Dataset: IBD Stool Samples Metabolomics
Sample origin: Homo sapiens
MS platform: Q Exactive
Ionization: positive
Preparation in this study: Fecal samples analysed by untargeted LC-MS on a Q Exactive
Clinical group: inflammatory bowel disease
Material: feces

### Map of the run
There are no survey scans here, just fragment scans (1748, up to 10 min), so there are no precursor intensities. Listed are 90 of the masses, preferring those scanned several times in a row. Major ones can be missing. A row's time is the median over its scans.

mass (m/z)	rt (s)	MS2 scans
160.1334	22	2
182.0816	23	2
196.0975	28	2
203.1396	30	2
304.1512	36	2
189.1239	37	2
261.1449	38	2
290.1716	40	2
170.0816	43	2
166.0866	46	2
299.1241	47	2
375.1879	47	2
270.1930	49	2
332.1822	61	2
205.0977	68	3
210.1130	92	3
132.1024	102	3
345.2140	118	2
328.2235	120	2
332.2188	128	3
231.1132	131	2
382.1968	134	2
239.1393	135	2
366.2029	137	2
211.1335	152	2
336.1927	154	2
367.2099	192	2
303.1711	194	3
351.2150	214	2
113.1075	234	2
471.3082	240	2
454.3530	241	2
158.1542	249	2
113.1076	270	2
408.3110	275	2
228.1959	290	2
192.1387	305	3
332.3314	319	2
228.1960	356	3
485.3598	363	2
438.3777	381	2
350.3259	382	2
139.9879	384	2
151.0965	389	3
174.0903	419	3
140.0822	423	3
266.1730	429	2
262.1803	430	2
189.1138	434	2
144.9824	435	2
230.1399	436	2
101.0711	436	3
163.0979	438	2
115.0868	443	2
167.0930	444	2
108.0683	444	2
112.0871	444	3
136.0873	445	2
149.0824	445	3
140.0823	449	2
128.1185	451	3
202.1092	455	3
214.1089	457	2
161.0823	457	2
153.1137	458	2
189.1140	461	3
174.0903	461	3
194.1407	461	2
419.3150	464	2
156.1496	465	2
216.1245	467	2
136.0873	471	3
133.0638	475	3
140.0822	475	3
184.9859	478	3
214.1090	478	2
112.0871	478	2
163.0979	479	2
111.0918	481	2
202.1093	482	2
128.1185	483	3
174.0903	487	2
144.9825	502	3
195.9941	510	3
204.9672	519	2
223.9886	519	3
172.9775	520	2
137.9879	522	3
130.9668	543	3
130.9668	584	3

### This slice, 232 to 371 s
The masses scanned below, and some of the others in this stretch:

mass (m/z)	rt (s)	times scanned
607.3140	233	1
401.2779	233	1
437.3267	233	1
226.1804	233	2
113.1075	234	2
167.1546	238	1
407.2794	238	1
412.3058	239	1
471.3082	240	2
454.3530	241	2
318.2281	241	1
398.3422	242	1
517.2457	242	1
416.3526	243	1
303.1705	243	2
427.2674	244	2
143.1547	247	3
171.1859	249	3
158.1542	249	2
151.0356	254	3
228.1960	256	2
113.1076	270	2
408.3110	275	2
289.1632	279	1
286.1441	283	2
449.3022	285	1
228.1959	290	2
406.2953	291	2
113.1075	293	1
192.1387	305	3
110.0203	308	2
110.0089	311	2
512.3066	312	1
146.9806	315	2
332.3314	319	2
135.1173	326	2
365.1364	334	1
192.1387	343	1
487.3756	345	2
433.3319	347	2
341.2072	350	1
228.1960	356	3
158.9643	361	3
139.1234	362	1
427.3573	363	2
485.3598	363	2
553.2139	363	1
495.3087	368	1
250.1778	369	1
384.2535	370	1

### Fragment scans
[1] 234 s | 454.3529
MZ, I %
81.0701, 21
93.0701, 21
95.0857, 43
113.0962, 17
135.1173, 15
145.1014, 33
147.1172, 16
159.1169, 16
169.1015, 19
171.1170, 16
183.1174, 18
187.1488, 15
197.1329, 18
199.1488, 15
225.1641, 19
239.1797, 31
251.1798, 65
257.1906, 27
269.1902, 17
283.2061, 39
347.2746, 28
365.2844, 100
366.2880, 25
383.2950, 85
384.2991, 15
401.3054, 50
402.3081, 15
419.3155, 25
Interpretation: Likely formula C26H44O5 ([M+NH4]+, ion C26H48NO5+). Likely class: Steroids and steroid derivatives.
Peaks:
  81.0701: C6H9+
  93.0701: C7H9+
  95.0857: C7H11+
  113.0962: C7H13O+
  135.1173: C10H15+
  145.1014: C11H13+
  147.1172: C11H15+
  159.1169: C12H15+
  169.1015: C13H13+
  171.1170: C13H15+
  183.1174: C14H15+
  187.1488: C14H19+
  197.1329: C15H17+
  199.1488: C15H19+
  225.1641: C17H21+
  239.1797: C18H23+
  365.2844: C26H37O+
  383.2950: C26H39O2+
  401.3054: C26H41O3+ (loss of 2 H2O + NH3)
  419.3155: C26H43O4+ (loss of H2O + NH3)

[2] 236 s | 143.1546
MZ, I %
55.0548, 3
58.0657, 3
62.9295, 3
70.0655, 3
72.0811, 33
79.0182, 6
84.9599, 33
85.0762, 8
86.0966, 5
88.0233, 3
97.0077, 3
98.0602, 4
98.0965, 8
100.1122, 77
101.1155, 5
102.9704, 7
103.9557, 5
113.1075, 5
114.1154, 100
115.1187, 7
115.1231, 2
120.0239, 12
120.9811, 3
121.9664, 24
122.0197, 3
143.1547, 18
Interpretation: Likely formula C8H18N2 ([M+H]+, ion C8H19N2+).
Peaks:
  72.0811: C4H10N+ (loss of C4H9N)
  85.0762: C4H9N2+ (loss of C4H10)
  86.0966: C5H12N+ (loss of C3H7N)
  98.0965: C6H12N+ (loss of C2H7N)
  100.1122: C6H14N+ (loss of C2H5N)
  113.1075: C6H13N2+ (loss of C2H6)
  143.1547: C8H19N2+ precursor

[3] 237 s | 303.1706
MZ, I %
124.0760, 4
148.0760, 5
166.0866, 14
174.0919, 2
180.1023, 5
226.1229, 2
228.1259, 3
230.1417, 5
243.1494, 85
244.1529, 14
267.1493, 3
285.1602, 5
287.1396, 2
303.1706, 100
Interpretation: [M+H]+ of C17H22N2O3; a weak lead is CCC1=C(C)C(=O)NC1=Cc1[nH]c(C)c(CCC(=O)O)c1C or something close to it. Likely class: Tetrapyrroles and derivatives.
Structure candidates for C17H22N2O3 [M+H]+, most likely first:
  CCC1=C(C)C(=O)NC1=Cc1[nH]c(C)c(CCC(=O)O)c1C: 0.29
  CCC1=C(CC)C(=Cc2[nH]cc(CCC(=O)O)c2C)NC1=O: 0.05
  CCC1=C(C)C(=O)NC1=Cc1cc(C)c(CCCC(=O)O)[nH]1: 0.04
  none of these: 0.62
Peaks:
  124.0760: C7H10NO+
  148.0760: C9H10NO+
  166.0866: C9H12NO2+
  180.1023: C10H14NO2+
  243.1494: C15H19N2O+ (loss of C2H4O2)
  285.1602: C17H21N2O2+ (loss of H2O)
  303.1706: C17H23N2O3+ precursor

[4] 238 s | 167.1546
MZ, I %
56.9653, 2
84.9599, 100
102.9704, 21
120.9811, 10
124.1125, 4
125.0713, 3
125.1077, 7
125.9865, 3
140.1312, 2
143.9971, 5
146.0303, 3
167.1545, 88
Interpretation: Ion formula probably C10H19N2+. The call may need more than this one scan. Much of the strong signal is not assigned to this ion.

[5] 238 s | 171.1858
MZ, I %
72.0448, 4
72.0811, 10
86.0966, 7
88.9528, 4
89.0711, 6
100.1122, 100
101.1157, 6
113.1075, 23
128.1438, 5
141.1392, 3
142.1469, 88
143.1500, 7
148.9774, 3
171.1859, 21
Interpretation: Likely formula C10H22N2 ([M+H]+, ion C10H23N2+).
Structure candidates for C10H22N2 [M+H]+, most likely first:
  N,N,N',N'-tetraethylethene-1,2-diamine, CCN(C=CN(CC)CC)CC: 0.17
  none of these: 0.83
Peaks:
  72.0811: C4H10N+ (loss of C6H13N)
  86.0966: C5H12N+ (loss of C5H11N)
  100.1122: C6H14N+ (loss of C4H9N)
  113.1075: C6H13N2+ (loss of C4H10)
  128.1438: C8H18N+ (loss of C2H5N)
  171.1859: C10H23N2+ precursor

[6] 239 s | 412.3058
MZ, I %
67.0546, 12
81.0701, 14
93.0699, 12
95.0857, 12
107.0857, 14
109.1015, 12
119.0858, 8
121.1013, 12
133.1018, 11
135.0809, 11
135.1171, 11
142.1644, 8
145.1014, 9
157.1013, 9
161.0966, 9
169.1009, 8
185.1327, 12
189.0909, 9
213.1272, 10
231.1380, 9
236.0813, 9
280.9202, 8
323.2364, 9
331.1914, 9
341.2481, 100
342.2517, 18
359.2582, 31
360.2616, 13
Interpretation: [M+NH4]+ of C23H38O5; probably Norcholic acid, CC(CC(=O)O)C1CCC2C3C(O)CC4CC(O)CCC4(C)C3CC(O)C12C or a near isomer. Likely class: Steroids and steroid derivatives.
Structure candidates for C23H38O5 [M+NH4]+, most likely first:
  Norcholic acid, CC(CC(=O)O)C1CCC2C3C(O)CC4CC(O)CCC4(C)C3CC(O)C12C: 0.50
  CC(CCC(=O)O)C1CCC2C1C(O)CC1C2C(O)CC2CC(O)CCC21C: 0.08
  CC(CCC(=O)O)C1CCC2C3C(O)CC4CC(O)CCC4C3CC(O)C12C: 0.05
  Noravicholic acid, CC(CC(=O)O)C1C(O)CC2C3C(O)CC4CC(O)CCC4(C)C3CCC21C: 0.04
  CC(CCC(=O)O)C1C(O)CC2C1CCC1C2C(O)CC2CC(O)CCC21C: 0.04
  none of these: 0.29
Peaks:
  67.0546: C5H7+
  81.0701: C6H9+
  93.0699: C7H9+
  95.0857: C7H11+
  107.0857: C8H11+
  109.1015: C8H13+
  119.0858: C9H11+
  121.1013: C9H13+
  133.1018: C10H13+
  135.0809: C9H11O+
  135.1171: C10H15+
  145.1014: C11H13+
  157.1013: C12H13+
  161.0966: C11H13O+
  169.1009: C13H13+
  185.1327: C14H17+
  189.0909: C12H13O2+
  213.1272: C15H17O+
  323.2364: C23H31O+
  341.2481: C23H33O2+
  359.2582: C23H35O3+ (loss of 2 H2O + NH3)

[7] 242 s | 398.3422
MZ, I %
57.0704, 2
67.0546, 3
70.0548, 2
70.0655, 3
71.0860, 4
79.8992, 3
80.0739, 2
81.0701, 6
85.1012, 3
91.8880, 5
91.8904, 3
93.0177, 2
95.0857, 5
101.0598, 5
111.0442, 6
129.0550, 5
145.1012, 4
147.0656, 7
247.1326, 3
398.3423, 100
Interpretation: Ion formula probably C27H44NO+. This scan alone may not settle the call.

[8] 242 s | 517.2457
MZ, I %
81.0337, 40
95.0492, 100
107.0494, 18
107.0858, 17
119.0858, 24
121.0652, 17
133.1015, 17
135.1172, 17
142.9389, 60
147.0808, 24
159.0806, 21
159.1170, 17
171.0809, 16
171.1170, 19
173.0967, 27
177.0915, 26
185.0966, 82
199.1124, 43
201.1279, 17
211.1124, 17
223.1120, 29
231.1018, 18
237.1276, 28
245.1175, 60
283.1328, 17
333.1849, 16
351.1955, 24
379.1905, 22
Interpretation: Likely formula C28H36O9 ([M+H]+, ion C28H37O9+).
Peaks:
  81.0337: C5H5O+
  95.0492: C6H7O+
  107.0494: C7H7O+
  107.0858: C8H11+
  119.0858: C9H11+
  121.0652: C8H9O+
  133.1015: C10H13+
  135.1172: C10H15+
  147.0808: C10H11O+
  159.0806: C11H11O+
  159.1170: C12H15+
  171.0809: C12H11O+
  171.1170: C13H15+
  173.0967: C12H13O+
  177.0915: C11H13O2+
  185.0966: C13H13O+
  199.1124: C14H15O+
  201.1279: C14H17O+
  211.1124: C15H15O+
  223.1120: C16H15O+
  231.1018: C14H15O3+
  237.1276: C17H17O+
  245.1175: C15H17O3+
  283.1328: C18H19O3+
  333.1849: C23H25O2+
  351.1955: C23H27O3+
  379.1905: C24H27O4+

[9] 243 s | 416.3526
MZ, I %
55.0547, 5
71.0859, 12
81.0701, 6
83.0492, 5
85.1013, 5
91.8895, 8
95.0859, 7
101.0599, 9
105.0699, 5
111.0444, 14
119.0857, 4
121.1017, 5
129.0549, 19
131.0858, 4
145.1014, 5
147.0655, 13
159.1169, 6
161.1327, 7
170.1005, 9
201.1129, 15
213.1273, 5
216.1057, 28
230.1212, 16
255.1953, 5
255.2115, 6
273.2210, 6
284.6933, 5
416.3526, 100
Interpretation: Ion formula probably C27H46NO2+.

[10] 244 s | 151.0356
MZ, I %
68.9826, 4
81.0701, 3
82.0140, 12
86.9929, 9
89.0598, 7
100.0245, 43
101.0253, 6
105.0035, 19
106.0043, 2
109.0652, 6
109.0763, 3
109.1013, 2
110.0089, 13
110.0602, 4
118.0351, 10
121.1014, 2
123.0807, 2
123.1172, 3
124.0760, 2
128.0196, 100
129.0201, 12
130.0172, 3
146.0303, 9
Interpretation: Probably not a sample metabolite as such: magnesium adduct ion, MgC5H7N2O2+.

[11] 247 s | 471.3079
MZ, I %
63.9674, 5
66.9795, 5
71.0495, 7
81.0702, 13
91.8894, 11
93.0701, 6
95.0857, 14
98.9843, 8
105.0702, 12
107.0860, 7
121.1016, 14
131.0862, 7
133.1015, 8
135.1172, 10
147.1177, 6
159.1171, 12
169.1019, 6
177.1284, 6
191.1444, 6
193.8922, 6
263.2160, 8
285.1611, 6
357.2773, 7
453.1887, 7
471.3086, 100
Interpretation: Ion formula probably C27H44NaO5+. This ion alone may not settle the call.
Peaks:
  66.9795: CNaO2+
  71.0495: C4H7O+
  81.0702: C6H9+
  93.0701: C7H9+
  95.0857: C7H11+
  105.0702: C8H9+
  107.0860: C8H11+
  121.1016: C9H13+
  131.0862: C10H11+
  133.1015: C10H13+
  135.1172: C10H15+
  147.1177: C11H15+
  159.1171: C12H15+
  169.1019: C13H13+
  177.1284: C12H17O+
  191.1444: C13H19O+
  357.2773: C22H38NaO2+
  471.3086: C27H44NaO5+ precursor

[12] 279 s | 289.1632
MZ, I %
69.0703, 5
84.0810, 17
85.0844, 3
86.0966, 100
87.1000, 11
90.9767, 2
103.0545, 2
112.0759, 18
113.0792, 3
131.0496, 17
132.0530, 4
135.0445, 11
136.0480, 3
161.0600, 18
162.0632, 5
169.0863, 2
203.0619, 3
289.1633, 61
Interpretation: [M+H]+ of C17H21NO3; a weak lead is Piperanine, O=C(C=CCCc1ccc2c(c1)OCO2)N1CCCCC1 or something close to it. What was isolated is the M+1 isotope of that ion.

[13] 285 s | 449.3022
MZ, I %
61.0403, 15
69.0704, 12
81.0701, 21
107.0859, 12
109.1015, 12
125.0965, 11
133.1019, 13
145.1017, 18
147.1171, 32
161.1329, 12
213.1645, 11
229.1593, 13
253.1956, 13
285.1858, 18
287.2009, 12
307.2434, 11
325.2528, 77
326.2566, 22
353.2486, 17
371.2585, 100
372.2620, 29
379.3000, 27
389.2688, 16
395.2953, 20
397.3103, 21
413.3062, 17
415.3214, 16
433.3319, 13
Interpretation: Fragments with one fitting formula: 161.1329 C12H17+, 147.1171 C11H15+, 145.1017 C11H13+, 133.1019 C10H13+, 125.0965 C8H13O+, 109.1015 C8H13+, 107.0859 C8H11+, 81.0701 C6H9+, 69.0704 C5H9+. Formula candidates: C25H41N2O5+, score 0.10. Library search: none.

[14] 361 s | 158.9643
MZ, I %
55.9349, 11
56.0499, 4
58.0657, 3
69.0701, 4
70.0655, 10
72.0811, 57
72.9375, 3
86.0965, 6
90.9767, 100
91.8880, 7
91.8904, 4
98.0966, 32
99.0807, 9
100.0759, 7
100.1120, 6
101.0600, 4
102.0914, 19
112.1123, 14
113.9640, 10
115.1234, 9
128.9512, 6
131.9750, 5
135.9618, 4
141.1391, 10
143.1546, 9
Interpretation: Formula: undetermined. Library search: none.

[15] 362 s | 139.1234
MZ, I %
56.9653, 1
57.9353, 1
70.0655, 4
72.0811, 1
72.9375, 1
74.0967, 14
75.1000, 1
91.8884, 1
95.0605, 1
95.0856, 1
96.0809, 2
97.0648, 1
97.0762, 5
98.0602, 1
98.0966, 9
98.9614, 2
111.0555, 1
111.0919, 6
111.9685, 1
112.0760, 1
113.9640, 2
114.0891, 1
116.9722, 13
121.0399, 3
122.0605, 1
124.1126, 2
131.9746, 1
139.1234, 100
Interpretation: Ion formula probably C8H15N2+. This scan alone may not settle the call.
Peaks:
  70.0655: C4H8N+ (loss of C4H7N)
  72.0811: C4H10N+ (loss of C4H5N)
  74.0967: C4H12N+ (loss of C4H3N)
  95.0605: C5H7N2+ (loss of C3H8)
  95.0856: C7H11+ (loss of CH4N2)
  96.0809: C6H10N+ (loss of C2H5N)
  97.0762: C5H9N2+ (loss of C3H6)
  98.0966: C6H12N+ (loss of C2H3N)
  111.0919: C6H11N2+ (loss of C2H4)
  139.1234: C8H15N2+ precursor

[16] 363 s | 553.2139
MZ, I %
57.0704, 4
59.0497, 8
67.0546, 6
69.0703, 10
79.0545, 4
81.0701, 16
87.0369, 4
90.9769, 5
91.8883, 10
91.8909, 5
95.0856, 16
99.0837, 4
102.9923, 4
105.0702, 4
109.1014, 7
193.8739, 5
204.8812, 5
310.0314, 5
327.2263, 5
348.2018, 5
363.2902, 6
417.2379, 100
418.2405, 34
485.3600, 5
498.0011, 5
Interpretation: Fragments with one fitting formula: 109.1014 C8H13+, 95.0856 C7H11+, 81.0701 C6H9+, 69.0703 C5H9+, 67.0546 C5H7+, 59.0497 C3H7O+. Formula: undetermined. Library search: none.

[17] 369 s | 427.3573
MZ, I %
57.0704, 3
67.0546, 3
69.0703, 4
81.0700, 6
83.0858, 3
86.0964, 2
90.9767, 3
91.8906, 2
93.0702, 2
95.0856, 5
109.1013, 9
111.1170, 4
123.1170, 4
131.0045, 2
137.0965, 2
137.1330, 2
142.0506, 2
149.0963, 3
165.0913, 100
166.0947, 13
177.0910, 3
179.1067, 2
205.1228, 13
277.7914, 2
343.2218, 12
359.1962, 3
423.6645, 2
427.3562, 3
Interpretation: Likely formula C29H46O2 ([M+H]+, ion C29H47O2+). Likely class: Prenol lipids.
Peaks:
  69.0703: C5H9+
  81.0700: C6H9+
  95.0856: C7H11+
  109.1013: C8H13+
  123.1170: C9H15+
  165.0913: C10H13O2+
  205.1228: C13H17O2+
  427.3562: C29H47O2+ precursor

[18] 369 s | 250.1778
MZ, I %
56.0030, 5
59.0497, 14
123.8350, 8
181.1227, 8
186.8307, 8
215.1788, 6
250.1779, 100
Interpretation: The ion is C13H25NNaO2+. This ion alone may not settle the call.

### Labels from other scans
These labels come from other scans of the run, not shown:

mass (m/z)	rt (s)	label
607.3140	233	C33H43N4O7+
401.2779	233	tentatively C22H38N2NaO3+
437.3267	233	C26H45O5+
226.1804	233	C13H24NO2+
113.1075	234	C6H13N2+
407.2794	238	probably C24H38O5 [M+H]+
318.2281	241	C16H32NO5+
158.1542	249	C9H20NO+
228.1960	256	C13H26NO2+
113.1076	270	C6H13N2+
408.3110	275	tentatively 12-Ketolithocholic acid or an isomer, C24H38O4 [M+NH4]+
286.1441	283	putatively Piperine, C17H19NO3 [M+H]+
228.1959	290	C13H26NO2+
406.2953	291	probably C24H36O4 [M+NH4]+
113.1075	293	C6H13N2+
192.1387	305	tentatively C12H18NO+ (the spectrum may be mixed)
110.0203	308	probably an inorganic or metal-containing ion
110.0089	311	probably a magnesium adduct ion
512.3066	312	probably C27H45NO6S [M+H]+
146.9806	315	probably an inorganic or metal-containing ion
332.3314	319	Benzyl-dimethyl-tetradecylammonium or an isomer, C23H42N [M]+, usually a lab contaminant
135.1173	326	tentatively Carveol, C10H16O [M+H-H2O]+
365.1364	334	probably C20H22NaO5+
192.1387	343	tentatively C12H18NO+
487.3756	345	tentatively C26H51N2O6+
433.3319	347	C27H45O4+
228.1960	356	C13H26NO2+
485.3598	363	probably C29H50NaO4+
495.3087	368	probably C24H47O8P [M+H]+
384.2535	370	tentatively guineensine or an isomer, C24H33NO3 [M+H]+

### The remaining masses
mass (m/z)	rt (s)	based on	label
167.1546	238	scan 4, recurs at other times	tentatively C10H19N2+ (the spectrum may be mixed) (perhaps background, or a peak's tail)
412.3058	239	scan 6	likely Norcholic acid or an isomer, C23H38O5 [M+NH4]+
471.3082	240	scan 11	tentatively C27H44NaO5+
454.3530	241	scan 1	probably C26H44O5 [M+NH4]+
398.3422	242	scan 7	tentatively C27H44NO+
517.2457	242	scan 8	probably C28H36O9 [M+H]+
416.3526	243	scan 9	tentatively C27H46NO2+
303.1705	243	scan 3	tentatively CCC1=C(C)C(=O)NC1=Cc1[nH]c(C)c(CCC(=O)O)c1C or an isomer, C17H22N2O3 [M+H]+
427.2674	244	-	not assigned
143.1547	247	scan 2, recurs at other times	probably C8H18N2 [M+H]+ (perhaps background, or a peak's tail)
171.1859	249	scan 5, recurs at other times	probably C10H22N2 [M+H]+ (perhaps background, or a peak's tail)
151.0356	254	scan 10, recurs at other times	probably a magnesium adduct ion (perhaps background, or a peak's tail)
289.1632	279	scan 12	perhaps an isotope peak of C17H22NO3+
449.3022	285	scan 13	not assigned
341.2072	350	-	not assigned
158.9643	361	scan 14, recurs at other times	not assigned (perhaps background, or a peak's tail)
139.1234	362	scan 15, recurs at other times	tentatively C8H15N2+ (perhaps background, or a peak's tail)
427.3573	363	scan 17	probably C29H46O2 [M+H]+
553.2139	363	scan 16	not assigned
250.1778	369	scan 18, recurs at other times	probably C13H25NNaO2+ (perhaps background, or a peak's tail)